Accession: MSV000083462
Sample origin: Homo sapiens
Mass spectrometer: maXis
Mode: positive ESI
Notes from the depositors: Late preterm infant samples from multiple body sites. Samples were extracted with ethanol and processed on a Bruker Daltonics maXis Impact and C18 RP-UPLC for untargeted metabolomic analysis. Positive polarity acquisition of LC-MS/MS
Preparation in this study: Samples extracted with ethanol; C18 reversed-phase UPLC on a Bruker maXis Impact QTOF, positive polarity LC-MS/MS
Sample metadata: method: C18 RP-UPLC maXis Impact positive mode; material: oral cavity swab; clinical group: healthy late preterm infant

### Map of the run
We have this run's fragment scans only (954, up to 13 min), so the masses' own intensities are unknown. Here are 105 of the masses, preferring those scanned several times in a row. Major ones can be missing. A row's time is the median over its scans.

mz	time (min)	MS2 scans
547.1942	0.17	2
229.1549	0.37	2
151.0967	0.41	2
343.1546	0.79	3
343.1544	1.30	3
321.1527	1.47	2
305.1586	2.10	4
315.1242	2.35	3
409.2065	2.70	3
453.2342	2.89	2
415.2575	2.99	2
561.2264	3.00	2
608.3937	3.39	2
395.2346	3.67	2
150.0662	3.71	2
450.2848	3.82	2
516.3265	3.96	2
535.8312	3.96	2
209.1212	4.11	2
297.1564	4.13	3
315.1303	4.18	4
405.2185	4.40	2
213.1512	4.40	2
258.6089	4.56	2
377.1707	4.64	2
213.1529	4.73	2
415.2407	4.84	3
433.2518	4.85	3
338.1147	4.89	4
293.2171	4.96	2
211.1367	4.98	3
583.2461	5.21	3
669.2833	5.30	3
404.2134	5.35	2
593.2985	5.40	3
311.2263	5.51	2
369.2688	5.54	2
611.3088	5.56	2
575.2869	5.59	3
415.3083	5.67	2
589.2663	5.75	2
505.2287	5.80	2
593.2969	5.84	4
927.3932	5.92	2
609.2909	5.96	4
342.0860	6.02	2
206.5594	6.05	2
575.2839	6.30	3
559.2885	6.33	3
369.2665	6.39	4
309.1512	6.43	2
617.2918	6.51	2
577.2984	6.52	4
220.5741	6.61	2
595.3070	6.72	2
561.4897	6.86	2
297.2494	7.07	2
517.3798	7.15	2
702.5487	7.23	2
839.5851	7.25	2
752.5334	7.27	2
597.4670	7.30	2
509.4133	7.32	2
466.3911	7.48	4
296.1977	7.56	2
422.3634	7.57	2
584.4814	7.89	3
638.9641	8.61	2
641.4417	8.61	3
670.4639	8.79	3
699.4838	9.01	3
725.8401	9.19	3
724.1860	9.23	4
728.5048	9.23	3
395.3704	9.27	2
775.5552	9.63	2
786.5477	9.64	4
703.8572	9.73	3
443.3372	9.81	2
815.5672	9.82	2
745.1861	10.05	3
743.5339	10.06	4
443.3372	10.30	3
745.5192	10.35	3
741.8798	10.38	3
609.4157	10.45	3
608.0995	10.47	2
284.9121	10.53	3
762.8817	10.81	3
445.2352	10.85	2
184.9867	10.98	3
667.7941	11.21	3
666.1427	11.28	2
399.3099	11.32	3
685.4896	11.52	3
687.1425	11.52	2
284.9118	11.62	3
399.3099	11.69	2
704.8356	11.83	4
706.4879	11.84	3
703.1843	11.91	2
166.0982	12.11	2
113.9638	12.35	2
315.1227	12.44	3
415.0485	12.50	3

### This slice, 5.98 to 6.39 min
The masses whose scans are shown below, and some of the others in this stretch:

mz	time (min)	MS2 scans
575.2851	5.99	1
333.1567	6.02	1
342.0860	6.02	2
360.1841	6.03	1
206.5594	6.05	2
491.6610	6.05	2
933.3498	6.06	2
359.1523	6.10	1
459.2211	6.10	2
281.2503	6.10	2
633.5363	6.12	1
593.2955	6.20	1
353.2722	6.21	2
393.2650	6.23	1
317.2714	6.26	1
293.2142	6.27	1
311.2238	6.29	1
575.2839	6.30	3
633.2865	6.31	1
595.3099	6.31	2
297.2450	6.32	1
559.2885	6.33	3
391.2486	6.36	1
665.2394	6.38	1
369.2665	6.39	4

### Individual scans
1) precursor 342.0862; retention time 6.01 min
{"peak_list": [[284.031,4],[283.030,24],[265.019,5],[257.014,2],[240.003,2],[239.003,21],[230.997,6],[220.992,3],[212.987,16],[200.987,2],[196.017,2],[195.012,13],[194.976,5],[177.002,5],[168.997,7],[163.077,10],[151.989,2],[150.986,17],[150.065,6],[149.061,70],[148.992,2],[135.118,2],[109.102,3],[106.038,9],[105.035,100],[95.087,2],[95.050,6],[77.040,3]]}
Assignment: Unknown.

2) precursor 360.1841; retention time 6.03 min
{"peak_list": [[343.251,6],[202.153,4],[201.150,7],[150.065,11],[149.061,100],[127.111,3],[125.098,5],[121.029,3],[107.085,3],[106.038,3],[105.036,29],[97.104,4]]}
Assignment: Tentative composition C20H26NO5+. Confidence 0.53.
Peak assignments: 125.098 = C8H13O+; 149.061 = C9H9O2+; 201.150 = C11H21O3+

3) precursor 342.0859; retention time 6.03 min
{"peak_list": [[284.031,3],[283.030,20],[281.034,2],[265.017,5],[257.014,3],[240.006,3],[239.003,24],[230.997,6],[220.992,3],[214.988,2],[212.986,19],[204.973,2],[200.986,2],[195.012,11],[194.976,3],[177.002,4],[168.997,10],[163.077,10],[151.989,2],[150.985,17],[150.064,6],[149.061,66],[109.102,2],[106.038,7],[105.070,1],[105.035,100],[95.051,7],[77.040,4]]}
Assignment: No confident match or formula.

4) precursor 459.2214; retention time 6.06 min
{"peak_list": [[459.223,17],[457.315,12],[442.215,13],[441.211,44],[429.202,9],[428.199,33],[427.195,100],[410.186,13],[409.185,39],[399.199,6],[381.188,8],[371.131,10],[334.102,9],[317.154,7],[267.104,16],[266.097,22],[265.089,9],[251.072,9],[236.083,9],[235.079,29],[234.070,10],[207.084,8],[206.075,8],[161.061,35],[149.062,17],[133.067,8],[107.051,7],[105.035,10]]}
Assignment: Losses from the precursor: H2O to 441.211, CH4O to 427.195.

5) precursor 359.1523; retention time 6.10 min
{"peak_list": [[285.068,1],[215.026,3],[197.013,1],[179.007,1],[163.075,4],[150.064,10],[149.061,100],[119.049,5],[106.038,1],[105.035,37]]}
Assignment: [M+H]+ of C20H22O6, probably Triethylene glycol dibenzoate, O=C(OCCOCCOCCOC(=O)c1ccccc1)c1ccccc1. Confidence 0.89.
Structure candidates for C20H22O6 [M+H]+, most likely first: 0.89 Triethylene glycol dibenzoate, O=C(OCCOCCOCCOC(=O)c1ccccc1)c1ccccc1; 0.11 not listed
Peak assignments: 105.035 = C7H5O+ benzoyl; 119.049 = C8H7O+; 149.061 = C9H9O2+; 163.075 = C10H11O2+

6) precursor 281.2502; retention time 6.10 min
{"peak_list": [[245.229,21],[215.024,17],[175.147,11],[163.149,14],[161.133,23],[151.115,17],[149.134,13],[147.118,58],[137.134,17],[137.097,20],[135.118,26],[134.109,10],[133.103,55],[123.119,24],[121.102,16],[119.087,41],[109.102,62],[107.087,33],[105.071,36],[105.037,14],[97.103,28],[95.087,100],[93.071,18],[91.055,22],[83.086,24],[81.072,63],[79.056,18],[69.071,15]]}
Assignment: Tentative composition C18H33O2+. Confidence 0.80.
Peak assignments: 69.071 = C5H9+; 79.056 = C6H7+; 81.072 = C6H9+; 83.086 = C6H11+; 91.055 = C7H7+; 93.071 = C7H9+; 95.087 = C7H11+; 97.103 = C7H13+; 105.071 = C8H9+; 107.087 = C8H11+; 109.102 = C8H13+; 119.087 = C9H11+; 121.102 = C9H13+; 123.119 = C9H15+; 133.103 = C10H13+; 135.118 = C10H15+; 137.097 = C9H13O+; 137.134 = C10H17+; 147.118 = C11H15+; 149.134 = C11H17+; 163.149 = C12H19+; 245.229 = C18H29+ loss of 2 H2O

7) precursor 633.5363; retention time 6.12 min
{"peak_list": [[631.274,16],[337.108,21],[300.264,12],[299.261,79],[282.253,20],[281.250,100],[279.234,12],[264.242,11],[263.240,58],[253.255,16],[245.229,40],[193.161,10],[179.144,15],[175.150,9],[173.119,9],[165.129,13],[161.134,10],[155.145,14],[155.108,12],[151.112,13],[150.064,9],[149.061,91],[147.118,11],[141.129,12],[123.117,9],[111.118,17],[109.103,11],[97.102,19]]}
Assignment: Tentative composition C36H73O8+. A better scan would help confirm this. Confidence 0.75.
Peak assignments: 97.102 = C7H13+; 109.103 = C8H13+; 111.118 = C8H15+; 123.117 = C9H15+; 141.129 = C9H17O+; 147.118 = C11H15+; 149.061 = C9H9O2+; 151.112 = C10H15O+; 155.108 = C9H15O2+; 155.145 = C10H19O+; 161.134 = C12H17+; 165.129 = C11H17O+; 173.119 = C9H17O3+; 175.150 = C13H19+; 179.144 = C12H19O+; 245.229 = C18H29+; 253.255 = C17H33O+; 263.240 = C18H31O+; 279.234 = C18H31O2+; 281.250 = C18H33O2+; 299.261 = C18H35O3+

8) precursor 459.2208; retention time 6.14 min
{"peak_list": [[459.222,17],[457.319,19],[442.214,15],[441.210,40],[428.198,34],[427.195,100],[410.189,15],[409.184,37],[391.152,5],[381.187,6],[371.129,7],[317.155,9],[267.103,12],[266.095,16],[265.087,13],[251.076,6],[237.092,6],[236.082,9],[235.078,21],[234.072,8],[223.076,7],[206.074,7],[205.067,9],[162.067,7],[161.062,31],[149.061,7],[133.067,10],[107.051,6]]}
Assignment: Losses from the precursor: H2O to 441.210, CH4O to 427.195. Formula candidates: C26H35O5S+ 0.56. Assuming C26H35O5S+: assigned product ions: 441.210 C26H33O4S+, 427.195 C25H31O4S+, 409.184 C25H29O3S+, 381.187 C24H29O2S+, 371.129 C21H23O4S+, 317.155 C19H25O2S+, 251.076 C13H15O3S+, 237.092 C16H13O2+, 223.076 C15H11O2+, 161.062 C7H13O2S+, 107.051 C7H7O+.

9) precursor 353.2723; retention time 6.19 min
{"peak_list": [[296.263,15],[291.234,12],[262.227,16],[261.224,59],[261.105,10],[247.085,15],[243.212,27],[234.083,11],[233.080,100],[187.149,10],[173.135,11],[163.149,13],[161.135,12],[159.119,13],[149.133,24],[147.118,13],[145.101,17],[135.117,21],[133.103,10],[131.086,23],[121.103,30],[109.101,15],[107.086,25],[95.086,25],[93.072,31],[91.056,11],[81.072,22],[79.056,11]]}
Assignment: Likely formula C21H36O4 ([M+H]+, ion C21H37O4+). Confidence 0.89.
Peak assignments: 79.056 = C6H7+; 91.056 = C7H7+; 93.072 = C7H9+; 95.086 = C7H11+; 107.086 = C8H11+; 109.101 = C8H13+; 121.103 = C9H13+; 131.086 = C10H11+; 133.103 = C10H13+; 135.117 = C10H15+; 145.101 = C11H13+; 147.118 = C11H15+; 149.133 = C11H17+; 159.119 = C12H15+; 163.149 = C12H19+; 173.135 = C13H17+; 187.149 = C14H19+; 243.212 = C18H27+; 261.224 = C18H29O+ loss of C3H8O3; 291.234 = C19H31O2+ loss of C2H6O2

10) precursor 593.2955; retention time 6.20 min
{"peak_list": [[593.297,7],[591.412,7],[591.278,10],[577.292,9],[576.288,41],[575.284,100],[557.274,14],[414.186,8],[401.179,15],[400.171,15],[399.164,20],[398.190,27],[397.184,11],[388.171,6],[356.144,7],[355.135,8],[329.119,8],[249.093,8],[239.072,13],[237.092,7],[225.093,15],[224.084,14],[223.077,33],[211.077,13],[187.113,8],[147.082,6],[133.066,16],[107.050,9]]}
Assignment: Losses from the precursor: H2O to 575.284, 2 H2O to 557.274. Formula candidates: C38H41O6+ 0.34; C29H46NaO11+ 0.17.

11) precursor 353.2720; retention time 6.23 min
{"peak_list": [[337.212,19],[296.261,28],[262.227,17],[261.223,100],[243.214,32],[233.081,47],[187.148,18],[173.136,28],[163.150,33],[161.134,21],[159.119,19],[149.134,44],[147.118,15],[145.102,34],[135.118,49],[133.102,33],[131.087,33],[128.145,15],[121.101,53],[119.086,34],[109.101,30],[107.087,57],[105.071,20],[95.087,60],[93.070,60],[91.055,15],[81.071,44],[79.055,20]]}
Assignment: Tentative composition C21H37O4+. A better scan would help confirm this. Confidence 0.77.
Peak assignments: 79.055 = C6H7+; 81.071 = C6H9+; 91.055 = C7H7+; 93.070 = C7H9+; 95.087 = C7H11+; 105.071 = C8H9+; 107.087 = C8H11+; 109.101 = C8H13+; 119.086 = C9H11+; 121.101 = C9H13+; 131.087 = C10H11+; 133.102 = C10H13+; 135.118 = C10H15+; 145.102 = C11H13+; 147.118 = C11H15+; 149.134 = C11H17+; 161.134 = C12H17+; 163.150 = C12H19+; 187.148 = C14H19+; 261.223 = C18H29O+ loss of C3H8O3

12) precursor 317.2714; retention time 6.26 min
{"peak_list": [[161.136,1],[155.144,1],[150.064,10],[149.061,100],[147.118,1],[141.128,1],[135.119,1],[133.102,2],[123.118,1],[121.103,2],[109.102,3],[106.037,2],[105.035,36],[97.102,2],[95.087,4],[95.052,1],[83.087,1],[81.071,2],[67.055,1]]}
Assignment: Likely formula C18H36O4 ([M+H]+, ion C18H37O4+).

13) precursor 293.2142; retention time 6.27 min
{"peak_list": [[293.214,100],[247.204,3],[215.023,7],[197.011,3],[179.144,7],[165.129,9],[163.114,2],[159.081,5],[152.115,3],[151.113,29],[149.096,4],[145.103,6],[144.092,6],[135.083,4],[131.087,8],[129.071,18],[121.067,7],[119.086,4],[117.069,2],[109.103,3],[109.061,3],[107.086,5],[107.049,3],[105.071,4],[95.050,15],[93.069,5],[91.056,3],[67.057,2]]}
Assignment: Ion formula C18H29O3+; adduct and structure open. Confidence 1.00.
Peak assignments: 91.056 = C7H7+; 93.069 = C7H9+; 95.050 = C6H7O+; 105.071 = C8H9+; 107.049 = C7H7O+; 107.086 = C8H11+; 109.103 = C8H13+; 117.069 = C9H9+; 119.086 = C9H11+; 121.067 = C8H9O+; 129.071 = C10H9+; 131.087 = C10H11+; 145.103 = C11H13+; 149.096 = C10H13O+; 151.113 = C10H15O+; 159.081 = C11H11O+; 165.129 = C11H17O+; 179.144 = C12H19O+; 247.204 = C17H27O+ loss of CH2O2; 293.214 = precursor

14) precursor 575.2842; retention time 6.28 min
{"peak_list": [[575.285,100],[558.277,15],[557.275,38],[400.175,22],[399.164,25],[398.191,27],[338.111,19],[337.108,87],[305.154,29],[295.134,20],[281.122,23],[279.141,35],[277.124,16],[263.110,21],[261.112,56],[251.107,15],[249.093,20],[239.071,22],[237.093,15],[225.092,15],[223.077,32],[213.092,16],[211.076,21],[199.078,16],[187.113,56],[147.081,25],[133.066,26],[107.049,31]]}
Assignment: Likely formula C38H38O5 ([M+H]+, ion C38H39O5+). A better scan would help confirm this. Confidence 0.78.
Peak assignments: 107.049 = C7H7O+; 133.066 = C9H9O+; 147.081 = C10H11O+; 187.113 = C13H15O+; 199.078 = C13H11O2+; 211.076 = C14H11O2+; 213.092 = C14H13O2+; 223.077 = C15H11O2+; 225.092 = C15H13O2+; 237.093 = C16H13O2+; 239.071 = C15H11O3+; 249.093 = C17H13O2+; 251.107 = C17H15O2+; 261.112 = C15H17O4+; 263.110 = C18H15O2+; 277.124 = C19H17O2+; 279.141 = C19H19O2+; 295.134 = C19H19O3+; 305.154 = C21H21O2+; 337.108 = C20H17O5+; 399.164 = C26H23O4+; 557.275 = C38H37O4+ loss of H2O; 575.285 = precursor

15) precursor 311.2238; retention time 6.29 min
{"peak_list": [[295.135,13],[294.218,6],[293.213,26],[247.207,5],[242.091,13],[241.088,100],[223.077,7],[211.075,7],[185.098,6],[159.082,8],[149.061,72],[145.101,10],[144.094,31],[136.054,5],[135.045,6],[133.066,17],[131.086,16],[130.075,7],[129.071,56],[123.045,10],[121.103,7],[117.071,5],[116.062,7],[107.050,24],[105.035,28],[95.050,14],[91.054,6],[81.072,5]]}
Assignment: Ion formula C18H31O4+; adduct and structure open. A better scan would help confirm this. Confidence 0.96.
Peak assignments: 81.072 = C6H9+; 91.054 = C7H7+; 95.050 = C6H7O+; 105.035 = C7H5O+; 107.050 = C7H7O+; 117.071 = C9H9+; 121.103 = C9H13+; 123.045 = C7H7O2+; 129.071 = C10H9+; 131.086 = C10H11+; 133.066 = C9H9O+; 135.045 = C8H7O2+; 145.101 = C11H13+; 149.061 = C9H9O2+; 159.082 = C11H11O+; 247.207 = C17H27O+ loss of CH2O2 + H2O; 293.213 = C18H29O3+ loss of H2O

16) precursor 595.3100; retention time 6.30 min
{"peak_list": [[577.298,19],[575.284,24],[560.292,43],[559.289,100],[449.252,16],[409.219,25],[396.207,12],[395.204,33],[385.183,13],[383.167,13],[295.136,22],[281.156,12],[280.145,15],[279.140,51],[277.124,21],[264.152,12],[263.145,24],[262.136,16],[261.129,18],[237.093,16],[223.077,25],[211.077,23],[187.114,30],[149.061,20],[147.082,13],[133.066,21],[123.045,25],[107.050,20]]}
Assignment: Tentative composition C38H43O6+. Confidence 0.59.
Peak assignments: 107.050 = C7H7O+; 123.045 = C7H7O2+; 133.066 = C9H9O+; 147.082 = C10H11O+; 149.061 = C9H9O2+; 187.114 = C13H15O+; 211.077 = C14H11O2+; 223.077 = C15H11O2+; 237.093 = C16H13O2+; 261.129 = C19H17O+; 263.145 = C19H19O+; 277.124 = C19H17O2+; 279.140 = C19H19O2+; 281.156 = C19H21O2+; 295.136 = C19H19O3+; 383.167 = C26H23O3+; 385.183 = C26H25O3+; 395.204 = C28H27O2+; 409.219 = C29H29O2+; 449.252 = C32H33O2+; 559.289 = C38H39O4+ loss of 2 H2O; 577.298 = C38H41O5+ loss of H2O

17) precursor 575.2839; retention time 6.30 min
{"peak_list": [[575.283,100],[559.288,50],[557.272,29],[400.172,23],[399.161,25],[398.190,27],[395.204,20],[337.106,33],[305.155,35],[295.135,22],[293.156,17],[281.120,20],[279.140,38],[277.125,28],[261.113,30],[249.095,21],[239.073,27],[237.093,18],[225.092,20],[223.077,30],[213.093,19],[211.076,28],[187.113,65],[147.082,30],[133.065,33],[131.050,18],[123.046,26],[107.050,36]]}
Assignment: Likely formula C38H38O5 ([M+H]+, ion C38H39O5+). Confidence 0.81.
Peak assignments: 107.050 = C7H7O+; 123.046 = C7H7O2+; 131.050 = C9H7O+; 133.065 = C9H9O+; 147.082 = C10H11O+; 187.113 = C13H15O+; 211.076 = C14H11O2+; 213.093 = C14H13O2+; 223.077 = C15H11O2+; 225.092 = C15H13O2+; 237.093 = C16H13O2+; 239.073 = C15H11O3+; 261.113 = C15H17O4+; 277.125 = C19H17O2+; 279.140 = C19H19O2+; 281.120 = C18H17O3+; 293.156 = C20H21O2+; 295.135 = C19H19O3+; 305.155 = C21H21O2+; 337.106 = C20H17O5+; 395.204 = C28H27O2+; 399.161 = C26H23O4+; 557.272 = C38H37O4+ loss of H2O; 575.283 = precursor

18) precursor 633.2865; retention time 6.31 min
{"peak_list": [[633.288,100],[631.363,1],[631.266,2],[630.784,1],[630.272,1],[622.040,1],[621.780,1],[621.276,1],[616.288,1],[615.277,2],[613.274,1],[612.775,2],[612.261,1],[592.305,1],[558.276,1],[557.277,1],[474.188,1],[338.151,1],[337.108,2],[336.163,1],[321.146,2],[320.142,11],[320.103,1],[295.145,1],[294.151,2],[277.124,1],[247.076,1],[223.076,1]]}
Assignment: Losses from the precursor: H2O to 615.277. Formula candidates: C26H50O15P+ 0.23.

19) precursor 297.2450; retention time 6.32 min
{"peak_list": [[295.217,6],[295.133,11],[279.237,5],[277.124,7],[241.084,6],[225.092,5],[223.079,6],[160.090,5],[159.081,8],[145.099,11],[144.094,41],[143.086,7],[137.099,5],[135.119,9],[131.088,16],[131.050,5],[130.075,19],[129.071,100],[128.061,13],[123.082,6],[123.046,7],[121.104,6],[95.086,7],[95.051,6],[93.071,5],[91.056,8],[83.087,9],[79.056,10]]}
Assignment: Tentative composition C18H33O3+. A better scan would help confirm this. Confidence 0.76.
Peak assignments: 79.056 = C6H7+; 83.087 = C6H11+; 93.071 = C7H9+; 95.051 = C6H7O+; 95.086 = C7H11+; 123.046 = C7H7O2+; 123.082 = C8H11O+; 129.071 = C10H9+; 143.086 = C11H11+

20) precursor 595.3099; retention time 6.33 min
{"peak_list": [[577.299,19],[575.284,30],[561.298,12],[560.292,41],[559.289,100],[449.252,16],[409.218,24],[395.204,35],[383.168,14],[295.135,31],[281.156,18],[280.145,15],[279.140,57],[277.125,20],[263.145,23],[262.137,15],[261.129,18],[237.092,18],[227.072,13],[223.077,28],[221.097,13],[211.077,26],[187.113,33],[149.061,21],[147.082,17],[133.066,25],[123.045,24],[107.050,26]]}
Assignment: Likely formula C38H42O6 ([M+H]+, ion C38H43O6+). A better scan would help confirm this. Confidence 0.71.
Peak assignments: 107.050 = C7H7O+; 123.045 = C7H7O2+; 133.066 = C9H9O+; 147.082 = C10H11O+; 149.061 = C9H9O2+; 187.113 = C13H15O+; 211.077 = C14H11O2+; 221.097 = C16H13O+; 223.077 = C15H11O2+; 227.072 = C14H11O3+; 237.092 = C16H13O2+; 261.129 = C19H17O+; 263.145 = C19H19O+; 277.125 = C19H17O2+; 279.140 = C19H19O2+; 281.156 = C19H21O2+; 295.135 = C19H19O3+; 383.168 = C26H23O3+; 395.204 = C28H27O2+; 409.218 = C29H29O2+; 449.252 = C32H33O2+; 559.289 = C38H39O4+ loss of 2 H2O; 577.299 = C38H41O5+ loss of H2O

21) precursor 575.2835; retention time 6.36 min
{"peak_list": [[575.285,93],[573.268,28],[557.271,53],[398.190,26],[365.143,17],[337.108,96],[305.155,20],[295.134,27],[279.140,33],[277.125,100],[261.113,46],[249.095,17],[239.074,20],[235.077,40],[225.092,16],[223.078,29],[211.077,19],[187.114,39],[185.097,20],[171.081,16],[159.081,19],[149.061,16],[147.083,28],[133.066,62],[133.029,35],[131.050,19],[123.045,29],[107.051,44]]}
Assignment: Likely formula C38H38O5 ([M+H]+, ion C38H39O5+). A better scan would help confirm this. Confidence 0.71.
Peak assignments: 107.051 = C7H7O+; 123.045 = C7H7O2+; 131.050 = C9H7O+; 133.029 = C8H5O2+; 133.066 = C9H9O+; 147.083 = C10H11O+; 149.061 = C9H9O2+; 159.081 = C11H11O+; 171.081 = C12H11O+; 185.097 = C13H13O+; 187.114 = C13H15O+; 211.077 = C14H11O2+; 223.078 = C15H11O2+; 225.092 = C15H13O2+; 235.077 = C16H11O2+; 261.113 = C15H17O4+; 277.125 = C19H17O2+; 279.140 = C19H19O2+; 295.134 = C19H19O3+; 305.155 = C21H21O2+; 337.108 = C20H17O5+; 365.143 = C22H21O5+; 557.271 = C38H37O4+ loss of H2O; 575.285 = precursor

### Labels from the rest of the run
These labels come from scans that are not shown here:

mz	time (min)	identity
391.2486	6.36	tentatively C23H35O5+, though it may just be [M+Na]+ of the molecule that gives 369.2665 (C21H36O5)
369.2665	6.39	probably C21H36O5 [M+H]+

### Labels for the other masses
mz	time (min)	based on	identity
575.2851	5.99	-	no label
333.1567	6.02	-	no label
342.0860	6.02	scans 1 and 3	no label
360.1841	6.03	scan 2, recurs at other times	tentatively C20H26NO5+ (perhaps background, or a peak's tail)
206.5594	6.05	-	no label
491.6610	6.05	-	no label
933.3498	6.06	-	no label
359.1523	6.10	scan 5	likely Triethylene glycol dibenzoate, C20H22O6 [M+H]+, usually a lab contaminant
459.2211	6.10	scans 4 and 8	no label
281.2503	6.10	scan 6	tentatively C18H33O2+
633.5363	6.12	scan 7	tentatively C36H73O8+
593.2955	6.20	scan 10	no label
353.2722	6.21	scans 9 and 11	probably C21H36O4 [M+H]+
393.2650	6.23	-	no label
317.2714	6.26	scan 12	probably C18H36O4 [M+H]+
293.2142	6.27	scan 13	C18H29O3+
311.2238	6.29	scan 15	probably C18H31O4+
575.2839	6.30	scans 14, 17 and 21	probably C38H38O5 [M+H]+
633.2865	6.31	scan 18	no label
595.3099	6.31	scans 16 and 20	probably C38H42O6 [M+H]+
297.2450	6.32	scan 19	tentatively C18H33O3+
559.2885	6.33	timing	probably [M+H-2H2O]+ of the molecule that gives 595.3099 (C38H42O6)
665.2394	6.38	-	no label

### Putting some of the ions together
- At 6.31 min, 2 masses probably come from one molecule, C38H42O6: 595.3099 [M+H]+ and 559.2885 [M+H-2H2O]+.